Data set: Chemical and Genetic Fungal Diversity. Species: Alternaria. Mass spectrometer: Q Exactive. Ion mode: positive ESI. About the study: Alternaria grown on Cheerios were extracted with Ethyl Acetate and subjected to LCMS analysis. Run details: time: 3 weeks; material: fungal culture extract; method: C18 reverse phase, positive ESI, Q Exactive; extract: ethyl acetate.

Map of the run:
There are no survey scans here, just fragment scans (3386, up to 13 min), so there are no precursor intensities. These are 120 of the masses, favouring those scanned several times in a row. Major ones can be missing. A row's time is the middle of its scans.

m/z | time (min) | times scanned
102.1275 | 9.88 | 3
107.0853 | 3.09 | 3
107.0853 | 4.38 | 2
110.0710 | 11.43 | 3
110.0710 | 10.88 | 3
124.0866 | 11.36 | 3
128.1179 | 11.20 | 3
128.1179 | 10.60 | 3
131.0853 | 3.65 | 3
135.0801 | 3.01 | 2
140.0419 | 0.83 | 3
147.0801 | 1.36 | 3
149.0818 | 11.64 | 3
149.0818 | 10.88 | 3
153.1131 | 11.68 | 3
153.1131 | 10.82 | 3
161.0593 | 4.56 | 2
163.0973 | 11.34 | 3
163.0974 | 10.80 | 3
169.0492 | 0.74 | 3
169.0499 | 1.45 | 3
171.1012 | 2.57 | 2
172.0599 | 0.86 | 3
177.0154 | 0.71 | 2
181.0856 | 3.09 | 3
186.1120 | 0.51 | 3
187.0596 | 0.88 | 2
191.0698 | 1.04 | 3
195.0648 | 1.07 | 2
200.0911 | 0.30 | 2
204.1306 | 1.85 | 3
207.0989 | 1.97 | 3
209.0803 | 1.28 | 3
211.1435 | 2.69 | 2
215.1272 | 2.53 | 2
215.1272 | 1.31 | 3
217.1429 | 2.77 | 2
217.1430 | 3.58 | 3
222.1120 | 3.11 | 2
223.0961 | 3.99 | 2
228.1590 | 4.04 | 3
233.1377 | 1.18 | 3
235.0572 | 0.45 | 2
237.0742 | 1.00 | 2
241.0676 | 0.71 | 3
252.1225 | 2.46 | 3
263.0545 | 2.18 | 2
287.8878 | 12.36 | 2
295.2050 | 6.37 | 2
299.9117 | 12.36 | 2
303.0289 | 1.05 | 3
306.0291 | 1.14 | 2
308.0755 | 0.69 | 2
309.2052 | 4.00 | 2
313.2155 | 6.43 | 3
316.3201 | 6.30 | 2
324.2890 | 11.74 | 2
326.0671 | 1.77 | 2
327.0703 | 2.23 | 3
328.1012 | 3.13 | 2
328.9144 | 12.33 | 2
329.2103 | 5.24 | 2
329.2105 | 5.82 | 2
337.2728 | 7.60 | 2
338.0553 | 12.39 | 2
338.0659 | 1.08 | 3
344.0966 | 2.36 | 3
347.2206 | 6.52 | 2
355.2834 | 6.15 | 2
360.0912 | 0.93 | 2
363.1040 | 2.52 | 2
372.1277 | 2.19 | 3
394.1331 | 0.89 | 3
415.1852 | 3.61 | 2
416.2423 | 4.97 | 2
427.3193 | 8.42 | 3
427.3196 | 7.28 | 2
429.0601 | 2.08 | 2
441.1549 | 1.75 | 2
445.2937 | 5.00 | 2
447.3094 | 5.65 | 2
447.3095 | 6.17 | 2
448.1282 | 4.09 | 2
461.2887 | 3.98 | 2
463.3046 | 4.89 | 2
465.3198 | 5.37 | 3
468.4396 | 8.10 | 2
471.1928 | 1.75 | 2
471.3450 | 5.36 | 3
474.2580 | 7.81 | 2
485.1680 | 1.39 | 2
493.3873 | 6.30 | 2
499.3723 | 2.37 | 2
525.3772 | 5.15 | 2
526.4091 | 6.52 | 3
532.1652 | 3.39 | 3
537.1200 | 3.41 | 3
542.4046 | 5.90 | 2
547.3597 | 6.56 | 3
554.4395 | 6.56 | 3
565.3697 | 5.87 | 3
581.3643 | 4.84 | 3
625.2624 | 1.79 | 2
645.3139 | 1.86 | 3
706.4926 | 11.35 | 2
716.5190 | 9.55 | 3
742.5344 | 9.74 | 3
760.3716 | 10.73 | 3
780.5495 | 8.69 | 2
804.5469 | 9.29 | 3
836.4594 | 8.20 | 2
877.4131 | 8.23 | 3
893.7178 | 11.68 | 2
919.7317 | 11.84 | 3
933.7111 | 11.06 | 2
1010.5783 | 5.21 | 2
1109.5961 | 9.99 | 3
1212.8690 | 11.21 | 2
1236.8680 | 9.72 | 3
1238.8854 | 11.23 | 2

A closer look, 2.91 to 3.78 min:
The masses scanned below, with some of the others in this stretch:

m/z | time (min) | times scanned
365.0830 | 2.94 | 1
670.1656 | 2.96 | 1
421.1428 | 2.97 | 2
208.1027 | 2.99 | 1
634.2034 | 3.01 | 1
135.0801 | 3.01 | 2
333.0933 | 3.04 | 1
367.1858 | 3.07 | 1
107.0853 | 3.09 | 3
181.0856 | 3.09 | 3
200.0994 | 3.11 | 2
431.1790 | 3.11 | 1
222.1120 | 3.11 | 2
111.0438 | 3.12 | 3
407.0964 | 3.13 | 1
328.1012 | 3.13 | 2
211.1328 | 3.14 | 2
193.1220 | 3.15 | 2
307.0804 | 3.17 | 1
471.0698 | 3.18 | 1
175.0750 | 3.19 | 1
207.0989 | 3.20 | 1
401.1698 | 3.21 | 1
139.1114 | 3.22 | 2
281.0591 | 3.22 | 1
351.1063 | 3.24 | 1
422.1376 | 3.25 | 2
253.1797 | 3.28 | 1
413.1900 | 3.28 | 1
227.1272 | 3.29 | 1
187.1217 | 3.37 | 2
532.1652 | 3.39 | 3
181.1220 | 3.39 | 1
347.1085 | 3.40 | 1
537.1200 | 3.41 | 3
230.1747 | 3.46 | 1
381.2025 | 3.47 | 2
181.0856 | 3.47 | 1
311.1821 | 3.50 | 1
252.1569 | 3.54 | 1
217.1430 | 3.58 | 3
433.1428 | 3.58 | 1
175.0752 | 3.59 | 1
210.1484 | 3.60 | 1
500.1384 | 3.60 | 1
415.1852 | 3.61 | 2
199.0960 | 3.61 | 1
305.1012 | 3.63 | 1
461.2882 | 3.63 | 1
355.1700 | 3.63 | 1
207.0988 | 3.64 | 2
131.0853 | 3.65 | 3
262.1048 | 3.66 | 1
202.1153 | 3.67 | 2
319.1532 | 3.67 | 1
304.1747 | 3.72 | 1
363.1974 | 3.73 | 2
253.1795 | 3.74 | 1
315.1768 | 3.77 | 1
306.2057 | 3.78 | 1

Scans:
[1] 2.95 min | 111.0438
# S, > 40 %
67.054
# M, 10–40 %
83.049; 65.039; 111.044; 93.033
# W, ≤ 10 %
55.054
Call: The ion is C6H7O2+.
Annotated peaks:
111.044: precursor
93.033: C6H5O+ (loss of H2O)
83.049: C5H7O+ (loss of CO)
67.054: C5H7+ (loss of CO2)
65.039: C5H5+ (loss of CH2O2)
55.054: C4H7+ (loss of C2O2)

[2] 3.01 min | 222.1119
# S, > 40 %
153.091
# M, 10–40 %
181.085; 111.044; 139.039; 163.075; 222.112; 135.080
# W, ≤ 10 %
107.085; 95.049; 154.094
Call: The ion is C12H16NO3+.
Annotated peaks:
222.112: precursor
181.085: C10H13O3+ (loss of C2H3N)
163.075: C10H11O2+ (loss of C2H5NO)
153.091: C9H13O2+ (loss of C3H3NO)
139.039: C7H7O3+ (loss of C5H9N)
135.080: C9H11O+ (loss of C3H5NO2)
111.044: C6H7O2+
107.085: C8H11+
95.049: C6H7O+

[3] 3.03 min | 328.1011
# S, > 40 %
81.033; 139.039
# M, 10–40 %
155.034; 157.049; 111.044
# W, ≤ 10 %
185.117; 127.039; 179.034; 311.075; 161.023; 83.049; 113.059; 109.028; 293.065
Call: C14H18NO8+; most likely C14H14O8 as [M+NH4]+. No structure assigned.
Annotated peaks:
311.075: C14H15O8+ (loss of NH3)
293.065: C14H13O7+ (loss of H2O + NH3)
179.034: C9H7O4+
161.023: C9H5O3+
157.049: C7H9O4+
155.034: C7H7O4+
139.039: C7H7O3+
127.039: C6H7O3+
113.059: C6H9O2+
111.044: C6H7O2+
109.028: C6H5O2+
83.049: C5H7O+
81.033: C5H5O+

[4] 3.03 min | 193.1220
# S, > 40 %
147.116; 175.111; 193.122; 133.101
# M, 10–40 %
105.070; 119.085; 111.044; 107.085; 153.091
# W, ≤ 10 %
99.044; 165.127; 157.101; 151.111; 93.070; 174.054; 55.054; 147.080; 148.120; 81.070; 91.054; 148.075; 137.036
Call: The ion is C12H17O2+.
Annotated peaks:
193.122: precursor
175.111: C12H15O+ (loss of H2O)
165.127: C11H17O+ (loss of CO)
157.101: C12H13+ (loss of 2 H2O)
153.091: C9H13O2+ (loss of C3H4)
151.111: C10H15O+ (loss of C2H2O)
147.116: C11H15+ (loss of CH2O2)
147.080: C10H11O+ (loss of C2H6O)
133.101: C10H13+ (loss of C2H4O2)
119.085: C9H11+ (loss of C3H6O2)
111.044: C6H7O2+ (loss of C6H10)
107.085: C8H11+ (loss of C4H6O2)
105.070: C8H9+ (loss of C4H8O2)
99.044: C5H7O2+ (loss of C7H10)
93.070: C7H9+
91.054: C7H7+
81.070: C6H9+
55.054: C4H7+

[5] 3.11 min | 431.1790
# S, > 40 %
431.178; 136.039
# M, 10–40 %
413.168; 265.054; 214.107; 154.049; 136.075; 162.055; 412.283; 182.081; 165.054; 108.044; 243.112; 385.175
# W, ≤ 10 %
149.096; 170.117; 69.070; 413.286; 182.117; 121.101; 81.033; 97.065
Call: C22H27N2O7+; most likely C22H26N2O7 as [M+H]+. No structure assigned.
Annotated peaks:
431.178: precursor
385.175: C21H25N2O5+ (loss of CH2O2)
243.112: C14H15N2O2+
214.107: C10H16NO4+
182.117: C10H16NO2+
182.081: C9H12NO3+
170.117: C9H16NO2+
165.054: C9H9O3+
162.055: C9H8NO2+
154.049: C7H8NO3+
149.096: C10H13O+
136.075: C8H10NO+
136.039: C7H6NO2+
108.044: C6H6NO+
97.065: C6H9O+
81.033: C5H5O+
69.070: C5H9+

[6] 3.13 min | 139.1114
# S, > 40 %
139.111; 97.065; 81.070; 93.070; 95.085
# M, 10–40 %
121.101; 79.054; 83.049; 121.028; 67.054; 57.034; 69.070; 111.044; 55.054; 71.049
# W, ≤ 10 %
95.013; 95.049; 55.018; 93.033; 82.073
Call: The ion is C9H15O+.
Annotated peaks:
139.111: precursor
97.065: C6H9O+ (loss of C3H6)
95.085: C7H11+ (loss of C2H4O)
95.049: C6H7O+ (loss of C3H8)
93.070: C7H9+ (loss of C2H6O)
83.049: C5H7O+ (loss of C4H8)
81.070: C6H9+ (loss of C3H6O)
79.054: C6H7+ (loss of C3H8O)
71.049: C4H7O+ (loss of C5H8)
69.070: C5H9+ (loss of C4H6O)
67.054: C5H7+ (loss of C4H8O)
57.034: C3H5O+ (loss of C6H10)
55.054: C4H7+ (loss of C5H8O)
55.018: C3H3O+ (loss of C6H12)

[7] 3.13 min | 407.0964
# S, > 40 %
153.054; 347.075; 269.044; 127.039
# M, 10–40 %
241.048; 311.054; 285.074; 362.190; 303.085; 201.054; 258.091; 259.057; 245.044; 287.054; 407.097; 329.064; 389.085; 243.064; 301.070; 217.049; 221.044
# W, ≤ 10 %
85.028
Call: Best ion formula, uncertain: C19H19O10+.
Annotated peaks:
407.097: precursor
389.085: C19H17O9+ (loss of H2O)
347.075: C17H15O8+ (loss of C2H4O2)
329.064: C17H13O7+ (loss of C2H6O3)
311.054: C17H11O6+
303.085: C16H15O6+
301.070: C16H13O6+
287.054: C15H11O6+
285.074: C16H13O5+
269.044: C15H9O5+
245.044: C13H9O5+
243.064: C14H11O4+
221.044: C11H9O5+
217.049: C12H9O4+
201.054: C12H9O3+
153.054: C8H9O3+
127.039: C6H7O3+
85.028: C4H5O2+

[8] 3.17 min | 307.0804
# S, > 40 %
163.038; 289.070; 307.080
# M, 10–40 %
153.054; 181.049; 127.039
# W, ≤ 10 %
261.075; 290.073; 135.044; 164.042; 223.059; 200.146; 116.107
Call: The ion is C15H15O7+.
Annotated peaks:
307.080: precursor
289.070: C15H13O6+ (loss of H2O)
261.075: C14H13O5+ (loss of CH2O2)
223.059: C11H11O5+ (loss of C4H4O2)
181.049: C9H9O4+
163.038: C9H7O3+
153.054: C8H9O3+
135.044: C8H7O2+
127.039: C6H7O3+

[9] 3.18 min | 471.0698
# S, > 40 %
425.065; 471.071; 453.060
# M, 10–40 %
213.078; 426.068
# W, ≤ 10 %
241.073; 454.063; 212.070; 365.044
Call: Mass differences fit H2O to 453.060, CH2O2 to 425.065. No formula scored well. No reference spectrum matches.

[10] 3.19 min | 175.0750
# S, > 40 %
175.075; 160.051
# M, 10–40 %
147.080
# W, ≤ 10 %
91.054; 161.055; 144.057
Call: The ion is C11H11O2+.
Annotated peaks:
175.075: precursor
160.051: C10H8O2+•
147.080: C10H11O+ (loss of CO)
91.054: C7H7+ (loss of C4H4O2)

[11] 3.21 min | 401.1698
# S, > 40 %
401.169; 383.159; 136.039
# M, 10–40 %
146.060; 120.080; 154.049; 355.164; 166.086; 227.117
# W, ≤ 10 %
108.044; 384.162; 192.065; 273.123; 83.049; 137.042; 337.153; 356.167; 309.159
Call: Formula C21H24N2O6 ([M+H]+), rings plus double bonds: 11. No structure assigned.
Annotated peaks:
401.169: precursor
383.159: C21H23N2O5+ (loss of H2O)
355.164: C20H23N2O4+ (loss of CH2O2)
337.153: C20H21N2O3+ (loss of CH2O2 + H2O)
309.159: C19H21N2O2+ (loss of C2H4O4)
273.123: C15H17N2O3+
227.117: C14H15N2O+
192.065: C10H10NO3+
166.086: C9H12NO2+
154.049: C7H8NO3+
146.060: C9H8NO+
136.039: C7H6NO2+
120.080: C8H10N+
108.044: C6H6NO+
83.049: C5H7O+

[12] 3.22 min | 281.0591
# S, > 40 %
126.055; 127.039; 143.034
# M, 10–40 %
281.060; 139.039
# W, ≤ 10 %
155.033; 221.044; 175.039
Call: Small ions: 155.033 C7H7O4+, 143.034 C6H7O4+, 139.039 C7H7O3+, 127.039 C6H7O3+, 126.055 C6H8NO2+. Formula candidates: C12H13N2O4S+, score 0.13. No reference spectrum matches.

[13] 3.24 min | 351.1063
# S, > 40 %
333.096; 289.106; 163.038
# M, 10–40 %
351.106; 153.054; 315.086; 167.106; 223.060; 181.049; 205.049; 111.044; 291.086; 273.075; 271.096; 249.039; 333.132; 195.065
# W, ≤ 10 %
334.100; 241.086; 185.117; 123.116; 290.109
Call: The ion is C17H19O8+.
Annotated peaks:
351.106: precursor
333.096: C17H17O7+ (loss of H2O)
315.086: C17H15O6+ (loss of 2 H2O)
291.086: C15H15O6+ (loss of C2H4O2)
289.106: C16H17O5+ (loss of CH2O3)
273.075: C15H13O5+ (loss of C2H6O3)
271.096: C16H15O4+ (loss of CH4O4)
249.039: C12H9O6+
223.060: C11H11O5+
205.049: C11H9O4+
195.065: C10H11O4+
181.049: C9H9O4+
167.106: C10H15O2+
163.038: C9H7O3+
153.054: C8H9O3+
123.116: C9H15+
111.044: C6H7O2+

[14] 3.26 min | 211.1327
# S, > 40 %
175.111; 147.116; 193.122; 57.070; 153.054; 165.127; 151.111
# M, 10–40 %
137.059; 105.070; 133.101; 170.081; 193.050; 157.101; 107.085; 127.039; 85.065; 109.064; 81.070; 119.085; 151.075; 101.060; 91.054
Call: C12H19O3+; most likely C12H18O3 as [M+H]+. No structure assigned.
Candidates for C12H18O3 [M+H]+, with the chance of each:
Jasmonic acid, CCC=CCC1C(=O)CCC1CC(=O)O 8%
other 92%
Annotated peaks:
193.122: C12H17O2+ (loss of H2O)
175.111: C12H15O+ (loss of 2 H2O)
165.127: C11H17O+ (loss of CH2O2)
157.101: C12H13+ (loss of 3 H2O)
153.054: C8H9O3+ (loss of C4H10)
151.111: C10H15O+ (loss of C2H4O2)
151.075: C9H11O2+ (loss of C3H8O)
147.116: C11H15+ (loss of CH2O2 + H2O)
137.059: C8H9O2+ (loss of C4H10O)
133.101: C10H13+ (loss of C2H6O3)
127.039: C6H7O3+ (loss of C6H12)
119.085: C9H11+ (loss of C3H8O3)
109.064: C7H9O+
107.085: C8H11+
105.070: C8H9+
101.060: C5H9O2+
91.054: C7H7+
85.065: C5H9O+
81.070: C6H9+
57.070: C4H9+

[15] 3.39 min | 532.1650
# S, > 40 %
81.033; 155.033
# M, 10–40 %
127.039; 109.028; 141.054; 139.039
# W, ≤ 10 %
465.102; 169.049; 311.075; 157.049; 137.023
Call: C22H30NO14+; most likely C22H26O14 as [M+NH4]+. No structure assigned.
Annotated peaks:
465.102: C21H21O12+
311.075: C14H15O8+
169.049: C8H9O4+
157.049: C7H9O4+
155.033: C7H7O4+
141.054: C7H9O3+
139.039: C7H7O3+
137.023: C7H5O3+
127.039: C6H7O3+
109.028: C6H5O2+
81.033: C5H5O+

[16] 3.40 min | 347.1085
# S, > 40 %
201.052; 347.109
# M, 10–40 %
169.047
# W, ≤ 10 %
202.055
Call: C16H20NaO7+; most likely C16H20O7 as [M+Na]+. No structure assigned.
Annotated peaks:
347.109: precursor
201.052: C10H10NaO3+
169.047: C6H10NaO4+

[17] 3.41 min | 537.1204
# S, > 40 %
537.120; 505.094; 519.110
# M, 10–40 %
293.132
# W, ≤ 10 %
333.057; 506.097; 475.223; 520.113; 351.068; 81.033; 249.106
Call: Elutes with scan 15, and the two masses fit one molecule, C22H26O14, as [M+NH4]+ there and [M+Na]+ here. That would make the ion C22H26NaO14+.
Annotated peaks:
537.120: precursor
519.110: C22H24NaO13+ (loss of H2O)
505.094: C21H22NaO13+ (loss of CH4O)
351.068: C14H16NaO9+
333.057: C14H14NaO8+
81.033: C5H5O+

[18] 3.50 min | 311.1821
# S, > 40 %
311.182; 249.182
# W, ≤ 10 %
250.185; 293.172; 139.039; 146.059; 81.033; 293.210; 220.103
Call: C15H28NaO5+; most likely C15H28O5 as [M+Na]+. No structure assigned.
Candidates for C15H28O5 [M+Na]+, with the chance of each:
3-hydroxypentadecanedioic acid, O=C(O)CCCCCCCCCCCC(O)CC(=O)O 18%
other 82%
Annotated peaks:
311.182: precursor
293.172: C15H26NaO4+ (loss of H2O)
249.182: C14H26NaO2+ (loss of CH2O3)
139.039: C7H7O3+
81.033: C5H5O+

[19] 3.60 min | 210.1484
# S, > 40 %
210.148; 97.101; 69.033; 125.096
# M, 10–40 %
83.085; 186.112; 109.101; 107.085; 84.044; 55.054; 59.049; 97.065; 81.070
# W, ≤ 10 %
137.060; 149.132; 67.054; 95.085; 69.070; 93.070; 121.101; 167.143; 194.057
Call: Best ion formula, uncertain: C12H20NO2+.
Annotated peaks:
210.148: precursor
167.143: C11H19O+ (loss of HNCO)
149.132: C11H17+ (loss of CH3NO2)
137.060: C8H9O2+ (loss of C4H11N)
125.096: C8H13O+ (loss of C4H7NO)
109.101: C8H13+
107.085: C8H11+
97.101: C7H13+
97.065: C6H9O+
95.085: C7H11+
93.070: C7H9+
84.044: C4H6NO+
83.085: C6H11+
81.070: C6H9+
69.070: C5H9+
69.033: C4H5O+
67.054: C5H7+
59.049: C3H7O+
55.054: C4H7+

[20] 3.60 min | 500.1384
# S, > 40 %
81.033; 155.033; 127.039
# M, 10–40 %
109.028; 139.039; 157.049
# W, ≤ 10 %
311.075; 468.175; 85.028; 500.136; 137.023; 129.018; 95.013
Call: C21H26NO13+; most likely C21H22O13 as [M+NH4]+. No structure assigned.
Annotated peaks:
500.136: precursor
311.075: C14H15O8+
157.049: C7H9O4+
155.033: C7H7O4+
139.039: C7H7O3+
137.023: C7H5O3+
129.018: C5H5O4+
127.039: C6H7O3+
109.028: C6H5O2+
95.013: C5H3O2+
85.028: C4H5O2+
81.033: C5H5O+

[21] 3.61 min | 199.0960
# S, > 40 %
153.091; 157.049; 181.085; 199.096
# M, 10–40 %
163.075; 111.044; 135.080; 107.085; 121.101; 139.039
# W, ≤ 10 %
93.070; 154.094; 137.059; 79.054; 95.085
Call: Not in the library, but it fragments like Frequentin (CCCC=CC=CC1CC(O)C(O)C(=O)C1C=O) offset by -54.0470 = -C4H6. Ion C10H15O4+, neutral C10H14O4. The formula is firmer than the structure.
Annotated peaks:
199.096: precursor
181.085: C10H13O3+ (loss of H2O)
163.075: C10H11O2+ (loss of 2 H2O)
157.049: C7H9O4+ (loss of C3H6)
153.091: C9H13O2+ (loss of CH2O2)
139.039: C7H7O3+ (loss of C3H8O)
135.080: C9H11O+ (loss of CH2O2 + H2O)
111.044: C6H7O2+ (loss of C4H8O2)
107.085: C8H11+ (loss of C2H4O4)
93.070: C7H9+
79.054: C6H7+

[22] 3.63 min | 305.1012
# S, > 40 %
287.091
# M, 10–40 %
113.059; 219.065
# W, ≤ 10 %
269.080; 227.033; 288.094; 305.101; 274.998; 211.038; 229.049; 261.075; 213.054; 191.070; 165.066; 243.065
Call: C16H17O6+; most likely C16H16O6 as [M+H]+. No structure assigned.
Annotated peaks:
305.101: precursor
287.091: C16H15O5+ (loss of H2O)
269.080: C16H13O4+ (loss of 2 H2O)
261.075: C14H13O5+ (loss of C2H4O)
243.065: C14H11O4+ (loss of C2H6O2)
229.049: C13H9O4+ (loss of C3H8O2)
227.033: C13H7O4+
219.065: C12H11O4+ (loss of C4H6O2)
213.054: C13H9O3+ (loss of C3H8O3)
211.038: C13H7O3+
191.070: C11H11O3+
113.059: C6H9O2+

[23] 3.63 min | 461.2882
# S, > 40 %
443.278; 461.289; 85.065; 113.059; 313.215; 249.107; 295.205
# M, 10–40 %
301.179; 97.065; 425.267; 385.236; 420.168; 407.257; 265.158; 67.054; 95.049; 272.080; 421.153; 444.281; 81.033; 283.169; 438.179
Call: The ion is C27H41O6+.
Annotated peaks:
461.289: precursor
443.278: C27H39O5+ (loss of H2O)
425.267: C27H37O4+ (loss of 2 H2O)
407.257: C27H35O3+ (loss of 3 H2O)
385.236: C24H33O4+ (loss of C3H8O2)
313.215: C21H29O2+
301.179: C19H25O3+
295.205: C21H27O+
283.169: C19H23O2+
113.059: C6H9O2+
97.065: C6H9O+
95.049: C6H7O+
85.065: C5H9O+
81.033: C5H5O+
67.054: C5H7+

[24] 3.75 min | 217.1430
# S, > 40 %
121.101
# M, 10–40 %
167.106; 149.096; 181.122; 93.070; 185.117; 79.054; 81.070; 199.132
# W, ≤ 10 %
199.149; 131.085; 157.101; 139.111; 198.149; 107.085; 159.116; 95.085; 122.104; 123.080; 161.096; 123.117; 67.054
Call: C11H21O4+; most likely C11H20O4 as [M+H]+. No structure assigned.
Annotated peaks:
199.132: C11H19O3+ (loss of H2O)
185.117: C10H17O3+ (loss of CH4O)
181.122: C11H17O2+ (loss of 2 H2O)
167.106: C10H15O2+
149.096: C10H13O+
139.111: C9H15O+ (loss of C2H6O3)
131.085: C10H11+
123.117: C9H15+ (loss of C2H6O4)
123.080: C8H11O+
107.085: C8H11+
95.085: C7H11+
93.070: C7H9+
81.070: C6H9+
79.054: C6H7+
67.054: C5H7+

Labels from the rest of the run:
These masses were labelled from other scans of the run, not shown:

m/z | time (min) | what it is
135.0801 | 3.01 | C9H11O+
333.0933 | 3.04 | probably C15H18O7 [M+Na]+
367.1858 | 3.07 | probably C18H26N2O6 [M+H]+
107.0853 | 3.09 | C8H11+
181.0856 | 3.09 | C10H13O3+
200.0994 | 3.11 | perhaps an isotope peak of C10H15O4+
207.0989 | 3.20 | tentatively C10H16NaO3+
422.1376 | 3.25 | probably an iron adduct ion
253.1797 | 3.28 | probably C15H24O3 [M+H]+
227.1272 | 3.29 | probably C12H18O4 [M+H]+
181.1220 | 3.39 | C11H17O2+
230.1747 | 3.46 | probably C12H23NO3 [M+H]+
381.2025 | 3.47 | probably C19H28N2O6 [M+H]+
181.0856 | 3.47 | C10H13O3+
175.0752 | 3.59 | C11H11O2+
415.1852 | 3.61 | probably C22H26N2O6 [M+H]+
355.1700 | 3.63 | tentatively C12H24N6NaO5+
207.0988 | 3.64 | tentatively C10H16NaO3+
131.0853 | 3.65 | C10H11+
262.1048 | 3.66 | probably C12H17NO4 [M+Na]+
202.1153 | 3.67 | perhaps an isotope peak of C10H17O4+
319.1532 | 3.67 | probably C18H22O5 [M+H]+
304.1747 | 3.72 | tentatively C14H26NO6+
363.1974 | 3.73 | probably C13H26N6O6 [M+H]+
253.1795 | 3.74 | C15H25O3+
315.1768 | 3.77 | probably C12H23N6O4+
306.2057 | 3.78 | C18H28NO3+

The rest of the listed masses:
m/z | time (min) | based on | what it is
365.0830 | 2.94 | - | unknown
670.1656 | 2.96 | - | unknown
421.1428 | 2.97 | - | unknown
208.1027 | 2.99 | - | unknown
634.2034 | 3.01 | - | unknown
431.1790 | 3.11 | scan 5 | probably C22H26N2O7 [M+H]+
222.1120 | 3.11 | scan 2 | C12H16NO3+
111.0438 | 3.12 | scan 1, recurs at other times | C6H7O2+ (perhaps background, or a peak's tail)
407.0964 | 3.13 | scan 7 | tentatively C19H19O10+
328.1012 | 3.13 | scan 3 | probably C14H14O8 [M+NH4]+
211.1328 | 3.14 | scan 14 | probably C12H18O3 [M+H]+
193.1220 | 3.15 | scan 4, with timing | probably [M+H-H2O]+ of the molecule that gives 211.1328 (C12H18O3)
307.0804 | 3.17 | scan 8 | C15H15O7+
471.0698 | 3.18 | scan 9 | unknown
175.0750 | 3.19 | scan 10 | C11H11O2+
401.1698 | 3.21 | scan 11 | probably C21H24N2O6 [M+H]+
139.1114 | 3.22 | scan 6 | C9H15O+
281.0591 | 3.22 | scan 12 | unknown
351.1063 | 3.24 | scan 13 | C17H19O8+
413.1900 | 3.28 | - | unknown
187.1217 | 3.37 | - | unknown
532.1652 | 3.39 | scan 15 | probably C22H26O14 [M+NH4]+
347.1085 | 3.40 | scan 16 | probably C16H20O7 [M+Na]+
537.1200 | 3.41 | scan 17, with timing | probably [M+Na]+ of the molecule that gives 532.1652 (C22H26O14)
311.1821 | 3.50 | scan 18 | probably C15H28O5 [M+Na]+
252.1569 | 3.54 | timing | probably [M+Na]+ of the molecule that gives 230.1747 (C12H23NO3)
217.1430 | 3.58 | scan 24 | probably C11H20O4 [M+H]+
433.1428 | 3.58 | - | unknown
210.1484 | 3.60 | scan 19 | tentatively C12H20NO2+
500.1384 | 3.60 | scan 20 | probably C21H22O13 [M+NH4]+
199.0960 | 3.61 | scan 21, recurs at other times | C10H15O4+ (perhaps background, or a peak's tail)
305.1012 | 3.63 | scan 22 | probably C16H16O6 [M+H]+
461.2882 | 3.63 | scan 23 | C27H41O6+

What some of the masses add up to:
- At 3.14 min, 2 masses probably come from one molecule, C12H18O3: 211.1328 [M+H]+ and 193.1220 [M+H-H2O]+.
- At 3.39 min, 2 masses probably come from one molecule, C22H26O14: 532.1652 [M+NH4]+ and 537.1200 [M+Na]+.
- At 3.46 min, 2 masses probably come from one molecule, C12H23NO3: 230.1747 [M+H]+ and 252.1569 [M+Na]+.